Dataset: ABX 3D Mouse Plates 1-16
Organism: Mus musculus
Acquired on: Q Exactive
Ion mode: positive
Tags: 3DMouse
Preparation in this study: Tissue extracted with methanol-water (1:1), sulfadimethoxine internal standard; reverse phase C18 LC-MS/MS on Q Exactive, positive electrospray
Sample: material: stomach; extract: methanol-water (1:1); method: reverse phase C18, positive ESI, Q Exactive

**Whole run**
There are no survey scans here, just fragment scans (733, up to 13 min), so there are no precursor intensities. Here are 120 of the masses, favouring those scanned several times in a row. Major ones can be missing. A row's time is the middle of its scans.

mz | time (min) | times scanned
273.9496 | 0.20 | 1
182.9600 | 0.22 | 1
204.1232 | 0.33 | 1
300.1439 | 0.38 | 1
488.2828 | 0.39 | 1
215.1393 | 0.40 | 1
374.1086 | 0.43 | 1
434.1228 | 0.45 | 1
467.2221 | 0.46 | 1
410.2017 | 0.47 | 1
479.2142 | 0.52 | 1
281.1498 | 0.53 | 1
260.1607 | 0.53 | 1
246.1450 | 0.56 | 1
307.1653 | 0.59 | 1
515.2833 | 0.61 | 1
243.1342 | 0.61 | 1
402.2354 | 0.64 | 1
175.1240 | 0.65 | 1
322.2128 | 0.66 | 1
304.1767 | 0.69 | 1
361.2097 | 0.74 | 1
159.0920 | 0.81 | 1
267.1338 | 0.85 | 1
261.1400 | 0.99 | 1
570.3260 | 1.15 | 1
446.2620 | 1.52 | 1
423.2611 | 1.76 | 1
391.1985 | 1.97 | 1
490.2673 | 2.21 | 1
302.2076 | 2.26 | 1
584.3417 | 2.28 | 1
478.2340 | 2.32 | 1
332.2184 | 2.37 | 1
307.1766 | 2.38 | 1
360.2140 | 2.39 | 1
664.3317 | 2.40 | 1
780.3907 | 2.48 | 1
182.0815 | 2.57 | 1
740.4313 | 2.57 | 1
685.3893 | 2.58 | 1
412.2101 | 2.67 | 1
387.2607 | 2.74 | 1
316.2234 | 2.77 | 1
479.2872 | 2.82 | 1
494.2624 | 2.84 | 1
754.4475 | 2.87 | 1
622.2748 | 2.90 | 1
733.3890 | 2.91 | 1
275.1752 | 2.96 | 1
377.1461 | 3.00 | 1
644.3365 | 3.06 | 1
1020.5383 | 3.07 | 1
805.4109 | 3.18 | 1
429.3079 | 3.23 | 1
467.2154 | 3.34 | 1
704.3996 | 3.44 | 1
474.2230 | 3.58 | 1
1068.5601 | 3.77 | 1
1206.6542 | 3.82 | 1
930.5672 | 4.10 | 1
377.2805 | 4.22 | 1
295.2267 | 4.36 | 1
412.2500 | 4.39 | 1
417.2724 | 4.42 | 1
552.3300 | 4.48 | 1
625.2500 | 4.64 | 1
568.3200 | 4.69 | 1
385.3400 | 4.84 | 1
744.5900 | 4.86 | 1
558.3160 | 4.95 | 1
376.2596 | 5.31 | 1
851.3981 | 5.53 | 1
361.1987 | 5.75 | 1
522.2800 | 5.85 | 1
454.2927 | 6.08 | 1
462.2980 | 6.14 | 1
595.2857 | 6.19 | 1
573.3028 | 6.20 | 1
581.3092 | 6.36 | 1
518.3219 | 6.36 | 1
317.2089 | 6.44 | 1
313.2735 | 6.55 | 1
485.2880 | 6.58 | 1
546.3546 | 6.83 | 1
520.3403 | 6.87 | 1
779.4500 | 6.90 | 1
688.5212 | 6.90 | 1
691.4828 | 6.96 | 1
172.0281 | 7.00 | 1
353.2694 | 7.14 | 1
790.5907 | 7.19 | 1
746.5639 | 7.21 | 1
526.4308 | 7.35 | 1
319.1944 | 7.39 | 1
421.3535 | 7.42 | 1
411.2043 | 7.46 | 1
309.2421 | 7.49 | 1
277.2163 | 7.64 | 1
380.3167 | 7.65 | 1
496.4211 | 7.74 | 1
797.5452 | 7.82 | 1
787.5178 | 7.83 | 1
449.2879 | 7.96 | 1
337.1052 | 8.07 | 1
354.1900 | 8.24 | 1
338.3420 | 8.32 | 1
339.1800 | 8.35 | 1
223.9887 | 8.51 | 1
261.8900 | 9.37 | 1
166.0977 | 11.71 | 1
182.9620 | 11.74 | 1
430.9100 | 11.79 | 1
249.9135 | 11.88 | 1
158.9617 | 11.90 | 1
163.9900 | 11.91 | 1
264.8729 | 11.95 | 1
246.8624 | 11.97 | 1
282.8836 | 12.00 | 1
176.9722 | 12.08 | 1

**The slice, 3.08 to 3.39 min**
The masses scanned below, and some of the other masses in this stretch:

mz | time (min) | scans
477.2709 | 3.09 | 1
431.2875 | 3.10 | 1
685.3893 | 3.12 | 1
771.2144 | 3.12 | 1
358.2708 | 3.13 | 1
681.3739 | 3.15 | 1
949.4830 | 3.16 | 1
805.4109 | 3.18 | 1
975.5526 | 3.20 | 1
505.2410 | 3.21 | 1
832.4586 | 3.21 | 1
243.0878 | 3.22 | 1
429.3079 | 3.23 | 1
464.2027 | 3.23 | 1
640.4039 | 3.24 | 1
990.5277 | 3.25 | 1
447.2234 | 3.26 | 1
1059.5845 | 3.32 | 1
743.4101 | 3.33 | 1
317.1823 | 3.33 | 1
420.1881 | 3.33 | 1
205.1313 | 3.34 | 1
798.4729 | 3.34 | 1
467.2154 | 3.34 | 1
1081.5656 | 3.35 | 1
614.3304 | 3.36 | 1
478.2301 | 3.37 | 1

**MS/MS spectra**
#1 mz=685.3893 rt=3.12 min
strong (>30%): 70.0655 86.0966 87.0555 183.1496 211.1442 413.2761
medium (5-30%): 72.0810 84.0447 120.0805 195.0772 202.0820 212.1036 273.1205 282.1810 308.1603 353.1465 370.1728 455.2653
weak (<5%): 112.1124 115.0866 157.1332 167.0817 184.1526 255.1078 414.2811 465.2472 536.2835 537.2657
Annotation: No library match. No formula scored well. Fragments with one fitting formula: 120.0805 C8H10N+, 87.0555 C3H7N2O+, 86.0966 C5H12N+, 84.0447 C4H6NO+, 72.0810 C4H10N+, 70.0655 C4H8N+.

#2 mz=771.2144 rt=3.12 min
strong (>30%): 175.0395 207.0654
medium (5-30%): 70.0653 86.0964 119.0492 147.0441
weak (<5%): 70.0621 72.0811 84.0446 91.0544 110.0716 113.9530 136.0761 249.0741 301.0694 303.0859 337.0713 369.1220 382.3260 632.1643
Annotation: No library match. No formula scored well. Fragments with one fitting formula: 86.0964 C5H12N+, 70.0653 C4H8N+.

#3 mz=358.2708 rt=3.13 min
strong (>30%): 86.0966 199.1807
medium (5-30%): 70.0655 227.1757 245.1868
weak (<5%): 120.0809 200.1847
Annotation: Ion C18H36N3O4+, likely [M+H]+ of C18H35N3O4; structure open.
Peaks:
  70.0655 = C4H8N+
  86.0966 = C5H12N+
  199.1807 = C11H23N2O+
  227.1757 = C12H23N2O2+
  245.1868 = C12H25N2O3+
Ranked candidates for C18H35N3O4 [M+H]+:
  0.15 Leu-leu-leu, CC(C)CC(N)C(=O)NC(CC(C)C)C(=O)NC(CC(C)C)C(=O)O
  0.04 Ile-Ile-Ile, CCC(C)C(N)C(=O)NC(C(=O)NC(C(=O)O)C(C)CC)C(C)CC
  0.81 something else

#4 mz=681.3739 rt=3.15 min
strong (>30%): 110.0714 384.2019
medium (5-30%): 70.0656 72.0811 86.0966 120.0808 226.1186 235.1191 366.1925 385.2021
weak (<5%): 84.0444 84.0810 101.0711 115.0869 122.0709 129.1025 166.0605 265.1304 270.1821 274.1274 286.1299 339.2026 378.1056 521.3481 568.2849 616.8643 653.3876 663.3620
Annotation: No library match. No formula scored well. Fragments with one fitting formula: 120.0808 C8H10N+, 110.0714 C5H8N3+, 86.0966 C5H12N+, 72.0811 C4H10N+, 70.0656 C4H8N+.

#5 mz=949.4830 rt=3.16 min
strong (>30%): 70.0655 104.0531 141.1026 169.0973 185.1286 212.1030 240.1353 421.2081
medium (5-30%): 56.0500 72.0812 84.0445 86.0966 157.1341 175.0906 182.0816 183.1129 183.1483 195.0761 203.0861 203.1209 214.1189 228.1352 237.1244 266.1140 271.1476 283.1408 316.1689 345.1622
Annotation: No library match. No formula scored well. Fragments with one fitting formula: 157.1341 C8H17N2O+, 141.1026 C7H13N2O+, 86.0966 C5H12N+, 84.0445 C4H6NO+, 72.0812 C4H10N+, 70.0655 C4H8N+, 56.0500 C3H6N+.

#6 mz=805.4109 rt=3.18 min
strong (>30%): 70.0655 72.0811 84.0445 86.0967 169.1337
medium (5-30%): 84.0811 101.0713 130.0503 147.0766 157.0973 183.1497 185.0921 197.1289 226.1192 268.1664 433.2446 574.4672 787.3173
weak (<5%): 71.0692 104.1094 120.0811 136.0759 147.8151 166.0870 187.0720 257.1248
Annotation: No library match. No formula scored well. Fragments with one fitting formula: 147.0766 C5H11N2O3+, 130.0503 C5H8NO3+, 101.0713 C4H9N2O+, 86.0967 C5H12N+, 84.0811 C5H10N+, 84.0445 C4H6NO+, 72.0811 C4H10N+, 70.0655 C4H8N+.

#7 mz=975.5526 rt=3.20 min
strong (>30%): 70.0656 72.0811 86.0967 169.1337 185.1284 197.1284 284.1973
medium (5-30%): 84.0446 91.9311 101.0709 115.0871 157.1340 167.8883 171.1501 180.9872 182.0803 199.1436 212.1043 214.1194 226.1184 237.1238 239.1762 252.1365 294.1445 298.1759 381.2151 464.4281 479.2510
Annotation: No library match. No formula scored well. Fragments with one fitting formula: 171.1501 C9H19N2O+, 157.1340 C8H17N2O+, 115.0871 C5H11N2O+, 101.0709 C4H9N2O+, 86.0967 C5H12N+, 84.0446 C4H6NO+, 72.0811 C4H10N+, 70.0656 C4H8N+.

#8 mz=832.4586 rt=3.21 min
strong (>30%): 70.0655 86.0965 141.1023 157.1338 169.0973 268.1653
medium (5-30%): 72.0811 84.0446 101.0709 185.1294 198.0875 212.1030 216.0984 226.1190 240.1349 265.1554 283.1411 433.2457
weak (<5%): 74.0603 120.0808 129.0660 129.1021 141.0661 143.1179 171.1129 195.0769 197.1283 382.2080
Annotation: Tentative composition C39H62N9O11+. This scan alone may not settle the call.
Peaks:
  70.0655 = C4H8N+
  72.0811 = C4H10N+
  74.0603 = C3H8NO+
  84.0446 = C4H6NO+
  86.0965 = C5H12N+
  101.0709 = C4H9N2O+
  120.0808 = C8H10N+
  141.1023 = C7H13N2O+
  157.1338 = C8H17N2O+
  169.0973 = C8H13N2O2+
  171.1129 = C8H15N2O2+
  185.1294 = C9H17N2O2+
  195.0769 = C9H11N2O3+
  197.1283 = C10H17N2O2+
  198.0875 = C8H12N3O3+
  212.1030 = C9H14N3O3+
  226.1190 = C10H16N3O3+
  240.1349 = C11H18N3O3+
  265.1554 = C14H21N2O3+
  268.1653 = C13H22N3O3+

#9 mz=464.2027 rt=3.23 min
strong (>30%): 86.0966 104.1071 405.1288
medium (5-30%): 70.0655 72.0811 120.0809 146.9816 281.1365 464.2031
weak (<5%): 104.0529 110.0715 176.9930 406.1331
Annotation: Tentative composition C18H36NNaO9P+. This scan alone may not settle the call.
Peaks:
  70.0655 = C4H8N+
  72.0811 = C4H10N+
  86.0966 = C5H12N+
  104.1071 = C5H14NO+
  120.0809 = C8H10N+
  146.9816 = C2H5NaO4P+
  281.1365 = C13H22NaO5+
  405.1288 = C15H27NaO9P+ (C3H9N lost)
  464.2031 = C18H36NNaO9P+ precursor

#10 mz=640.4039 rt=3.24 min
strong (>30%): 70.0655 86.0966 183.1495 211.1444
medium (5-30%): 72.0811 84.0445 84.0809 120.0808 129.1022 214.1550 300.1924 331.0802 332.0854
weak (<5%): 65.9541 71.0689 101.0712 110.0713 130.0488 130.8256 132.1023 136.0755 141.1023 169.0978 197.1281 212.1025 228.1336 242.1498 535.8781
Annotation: Tentative composition C30H54N7O8+.
Peaks:
  70.0655 = C4H8N+
  72.0811 = C4H10N+
  84.0445 = C4H6NO+
  84.0809 = C5H10N+
  86.0966 = C5H12N+
  120.0808 = C8H10N+
  129.1022 = C6H13N2O+
  141.1023 = C7H13N2O+
  183.1495 = C10H19N2O+
  211.1444 = C11H19N2O2+
  214.1550 = C10H20N3O2+
  242.1498 = C11H20N3O3+
  332.0854 = C10H14N5O8+

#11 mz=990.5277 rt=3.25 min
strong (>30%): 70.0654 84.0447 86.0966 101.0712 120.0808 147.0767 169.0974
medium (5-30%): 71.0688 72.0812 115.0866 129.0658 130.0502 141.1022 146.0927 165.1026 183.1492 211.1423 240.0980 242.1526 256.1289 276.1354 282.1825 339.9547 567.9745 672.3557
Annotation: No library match. No formula scored well. Fragments with one fitting formula: 165.1026 C9H13N2O+, 147.0767 C5H11N2O3+, 130.0502 C5H8NO3+, 129.0658 C5H9N2O2+, 120.0808 C8H10N+, 115.0866 C5H11N2O+, 101.0712 C4H9N2O+, 86.0966 C5H12N+, 84.0447 C4H6NO+, 72.0812 C4H10N+, 70.0654 C4H8N+.

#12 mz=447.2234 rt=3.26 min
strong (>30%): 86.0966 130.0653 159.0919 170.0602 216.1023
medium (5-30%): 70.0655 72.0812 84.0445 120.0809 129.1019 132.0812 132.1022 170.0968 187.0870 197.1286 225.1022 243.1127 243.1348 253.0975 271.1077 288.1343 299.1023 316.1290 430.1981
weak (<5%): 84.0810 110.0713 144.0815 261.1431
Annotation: Tentatively CCC(C)C(NC(=O)C(CCC(=O)O)NC(=O)C(N)Cc1c[nH]c2ccccc12)C(=O)O or a related isomer (C22H30N4O6, [M+H]+).
Peaks:
  70.0655 = C4H8N+
  72.0812 = C4H10N+
  84.0445 = C4H6NO+
  84.0810 = C5H10N+
  86.0966 = C5H12N+
  120.0809 = C8H10N+
  129.1019 = C6H13N2O+
  130.0653 = C9H8N+
  132.0812 = C9H10N+
  132.1022 = C6H14NO2+
  159.0919 = C10H11N2+
  170.0602 = C11H8NO+
  170.0968 = C12H12N+
  187.0870 = C11H11N2O+
  197.1286 = C10H17N2O2+
  216.1023 = C13H14NO2+
  225.1022 = C14H13N2O+
  243.1127 = C14H15N2O2+
  243.1348 = C11H19N2O4+
  253.0975 = C15H13N2O2+
  271.1077 = C15H15N2O3+
  288.1343 = C15H18N3O3+
  299.1023 = C16H15N2O4+
  316.1290 = C16H18N3O4+
  430.1981 = C22H28N3O6+ (NH3 lost)
Ranked candidates for C22H30N4O6 [M+H]+:
  0.25 CCC(C)C(NC(=O)C(CCC(=O)O)NC(=O)C(N)Cc1c[nH]c2ccccc12)C(=O)O
  0.06 CC(C)CC(NC(=O)C(CCC(=O)O)NC(=O)C(N)Cc1c[nH]c2ccccc12)C(=O)O
  0.69 something else

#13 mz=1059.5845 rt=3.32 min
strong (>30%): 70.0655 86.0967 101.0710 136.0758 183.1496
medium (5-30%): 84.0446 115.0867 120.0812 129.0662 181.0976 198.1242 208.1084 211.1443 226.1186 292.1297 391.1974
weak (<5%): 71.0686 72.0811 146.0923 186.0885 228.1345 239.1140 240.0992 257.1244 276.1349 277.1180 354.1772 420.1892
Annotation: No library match. No formula scored well. Fragments with one fitting formula: 129.0662 C5H9N2O2+, 120.0812 C8H10N+, 115.0867 C5H11N2O+, 101.0710 C4H9N2O+, 86.0967 C5H12N+, 84.0446 C4H6NO+, 70.0655 C4H8N+.

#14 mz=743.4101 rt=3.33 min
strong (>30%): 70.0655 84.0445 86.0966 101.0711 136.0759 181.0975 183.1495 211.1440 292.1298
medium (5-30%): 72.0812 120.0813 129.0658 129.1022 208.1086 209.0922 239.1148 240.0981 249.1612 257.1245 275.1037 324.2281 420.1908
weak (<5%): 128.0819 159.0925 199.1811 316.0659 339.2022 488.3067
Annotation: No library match. No formula scored well. Fragments with one fitting formula: 136.0759 C8H10NO+, 129.0658 C5H9N2O2+, 120.0813 C8H10N+, 101.0711 C4H9N2O+, 86.0966 C5H12N+, 84.0445 C4H6NO+, 72.0812 C4H10N+, 70.0655 C4H8N+.

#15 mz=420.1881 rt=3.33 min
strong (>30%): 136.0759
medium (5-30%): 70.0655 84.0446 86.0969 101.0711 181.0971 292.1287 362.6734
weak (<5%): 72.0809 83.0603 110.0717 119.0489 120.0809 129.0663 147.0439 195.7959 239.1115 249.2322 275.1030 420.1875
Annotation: Tentative composition C19H26N5O6+.
Peaks:
  70.0655 = C4H8N+
  84.0446 = C4H6NO+
  86.0969 = C5H12N+
  101.0711 = C4H9N2O+
  120.0809 = C8H10N+
  136.0759 = C8H10NO+
  181.0971 = C9H13N2O2+
  275.1030 = C14H15N2O4+
  292.1287 = C14H18N3O4+
  420.1875 = C19H26N5O6+ precursor

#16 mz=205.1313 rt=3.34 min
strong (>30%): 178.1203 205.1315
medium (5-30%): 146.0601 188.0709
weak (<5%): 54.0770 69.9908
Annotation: Tentative composition C10H18N2NaO+.
Peaks:
  178.1203 = C9H17NNaO+ (HCN lost)
  205.1315 = C10H18N2NaO+ precursor

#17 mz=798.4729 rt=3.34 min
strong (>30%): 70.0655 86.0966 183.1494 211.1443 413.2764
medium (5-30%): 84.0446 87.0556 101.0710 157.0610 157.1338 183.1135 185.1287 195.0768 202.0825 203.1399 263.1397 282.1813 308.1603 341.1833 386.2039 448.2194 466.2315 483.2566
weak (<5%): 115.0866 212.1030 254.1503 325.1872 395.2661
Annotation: Tentative composition C36H64N9O11+.
Peaks:
  70.0655 = C4H8N+
  84.0446 = C4H6NO+
  86.0966 = C5H12N+
  87.0556 = C3H7N2O+
  101.0710 = C4H9N2O+
  115.0866 = C5H11N2O+
  157.0610 = C6H9N2O3+
  157.1338 = C8H17N2O+
  183.1135 = C9H15N2O2+
  183.1494 = C10H19N2O+
  185.1287 = C9H17N2O2+
  195.0768 = C9H11N2O3+
  202.0825 = C7H12N3O4+
  203.1399 = C9H19N2O3+
  211.1443 = C11H19N2O2+
  212.1030 = C9H14N3O3+
  254.1503 = C12H20N3O3+
  263.1397 = C14H19N2O3+
  282.1813 = C14H24N3O3+
  308.1603 = C15H22N3O4+

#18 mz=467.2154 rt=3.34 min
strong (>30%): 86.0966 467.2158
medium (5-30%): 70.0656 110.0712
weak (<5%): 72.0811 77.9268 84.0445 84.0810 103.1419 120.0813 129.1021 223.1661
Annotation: [M+Na]+ of C24H32N2O6; best candidate, uncertain: JBIR-94, COc1cc(CCC(=O)NCCCCNC(=O)CCc2ccc(O)c(OC)c2)ccc1O. Class: Phenols. This ion alone may not settle the call.
Peaks:
  70.0656 = C4H8N+
  72.0811 = C4H10N+
  84.0445 = C4H6NO+
  84.0810 = C5H10N+
  86.0966 = C5H12N+
  120.0813 = C8H10N+
  129.1021 = C6H13N2O+
  467.2158 = C24H32N2NaO6+ precursor

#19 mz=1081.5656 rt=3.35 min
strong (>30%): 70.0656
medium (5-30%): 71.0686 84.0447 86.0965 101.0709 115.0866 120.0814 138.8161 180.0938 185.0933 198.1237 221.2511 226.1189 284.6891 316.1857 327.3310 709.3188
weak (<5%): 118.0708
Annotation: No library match. No formula scored well. Fragments with one fitting formula: 120.0814 C8H10N+, 115.0866 C5H11N2O+, 101.0709 C4H9N2O+, 86.0965 C5H12N+, 84.0447 C4H6NO+, 70.0656 C4H8N+.

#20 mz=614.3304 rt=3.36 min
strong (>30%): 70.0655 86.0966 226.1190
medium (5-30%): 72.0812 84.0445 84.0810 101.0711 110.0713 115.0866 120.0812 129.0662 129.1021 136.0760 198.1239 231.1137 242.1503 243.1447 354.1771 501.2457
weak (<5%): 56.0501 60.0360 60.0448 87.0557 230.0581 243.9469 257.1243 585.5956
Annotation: Tentative composition C30H44N7O7+. This ion alone may not settle the call.
Peaks:
  56.0501 = C3H6N+
  60.0448 = C2H6NO+
  70.0655 = C4H8N+
  72.0812 = C4H10N+
  84.0445 = C4H6NO+
  84.0810 = C5H10N+
  86.0966 = C5H12N+
  101.0711 = C4H9N2O+
  110.0713 = C5H8N3+
  115.0866 = C5H11N2O+
  120.0812 = C8H10N+
  129.0662 = C5H9N2O2+
  129.1021 = C6H13N2O+
  136.0760 = C8H10NO+
  198.1239 = C9H16N3O2+
  226.1190 = C10H16N3O3+
  231.1137 = C13H15N2O2+
  242.1503 = C11H20N3O3+
  243.1447 = C10H19N4O3+
  257.1243 = C10H17N4O4+
  354.1771 = C15H24N5O5+
  501.2457 = C24H33N6O6+

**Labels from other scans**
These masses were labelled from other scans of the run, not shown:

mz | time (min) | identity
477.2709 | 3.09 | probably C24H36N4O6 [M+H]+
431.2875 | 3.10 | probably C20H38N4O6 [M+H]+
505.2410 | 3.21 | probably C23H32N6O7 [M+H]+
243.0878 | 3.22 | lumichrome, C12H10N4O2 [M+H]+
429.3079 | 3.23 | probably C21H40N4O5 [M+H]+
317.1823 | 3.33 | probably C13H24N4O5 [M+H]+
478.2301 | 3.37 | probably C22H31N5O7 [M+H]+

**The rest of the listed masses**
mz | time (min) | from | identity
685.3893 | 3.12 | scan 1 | unlabelled
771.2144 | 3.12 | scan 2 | unlabelled
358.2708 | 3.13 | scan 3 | probably C18H35N3O4 [M+H]+
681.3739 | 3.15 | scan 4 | unlabelled
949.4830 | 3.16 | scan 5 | unlabelled
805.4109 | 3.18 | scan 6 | unlabelled
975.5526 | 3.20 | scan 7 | unlabelled
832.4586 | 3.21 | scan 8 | tentatively C39H62N9O11+
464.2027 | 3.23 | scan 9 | tentatively C18H36NNaO9P+
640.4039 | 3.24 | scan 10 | tentatively C30H54N7O8+
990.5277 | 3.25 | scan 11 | unlabelled
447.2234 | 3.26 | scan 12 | tentatively CCC(C)C(NC(=O)C(CCC(=O)O)NC(=O)C(N)Cc1c[nH]c2ccccc12)C(=O)O or an isomer, C22H30N4O6 [M+H]+
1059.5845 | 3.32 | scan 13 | unlabelled
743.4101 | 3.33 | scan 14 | unlabelled
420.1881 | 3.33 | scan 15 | tentatively C19H26N5O6+
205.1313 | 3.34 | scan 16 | tentatively C10H18N2NaO+
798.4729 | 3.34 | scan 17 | tentatively C36H64N9O11+
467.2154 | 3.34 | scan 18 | tentatively JBIR-94, C24H32N2O6 [M+Na]+
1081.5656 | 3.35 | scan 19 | unlabelled
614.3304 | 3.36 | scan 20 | tentatively C30H44N7O7+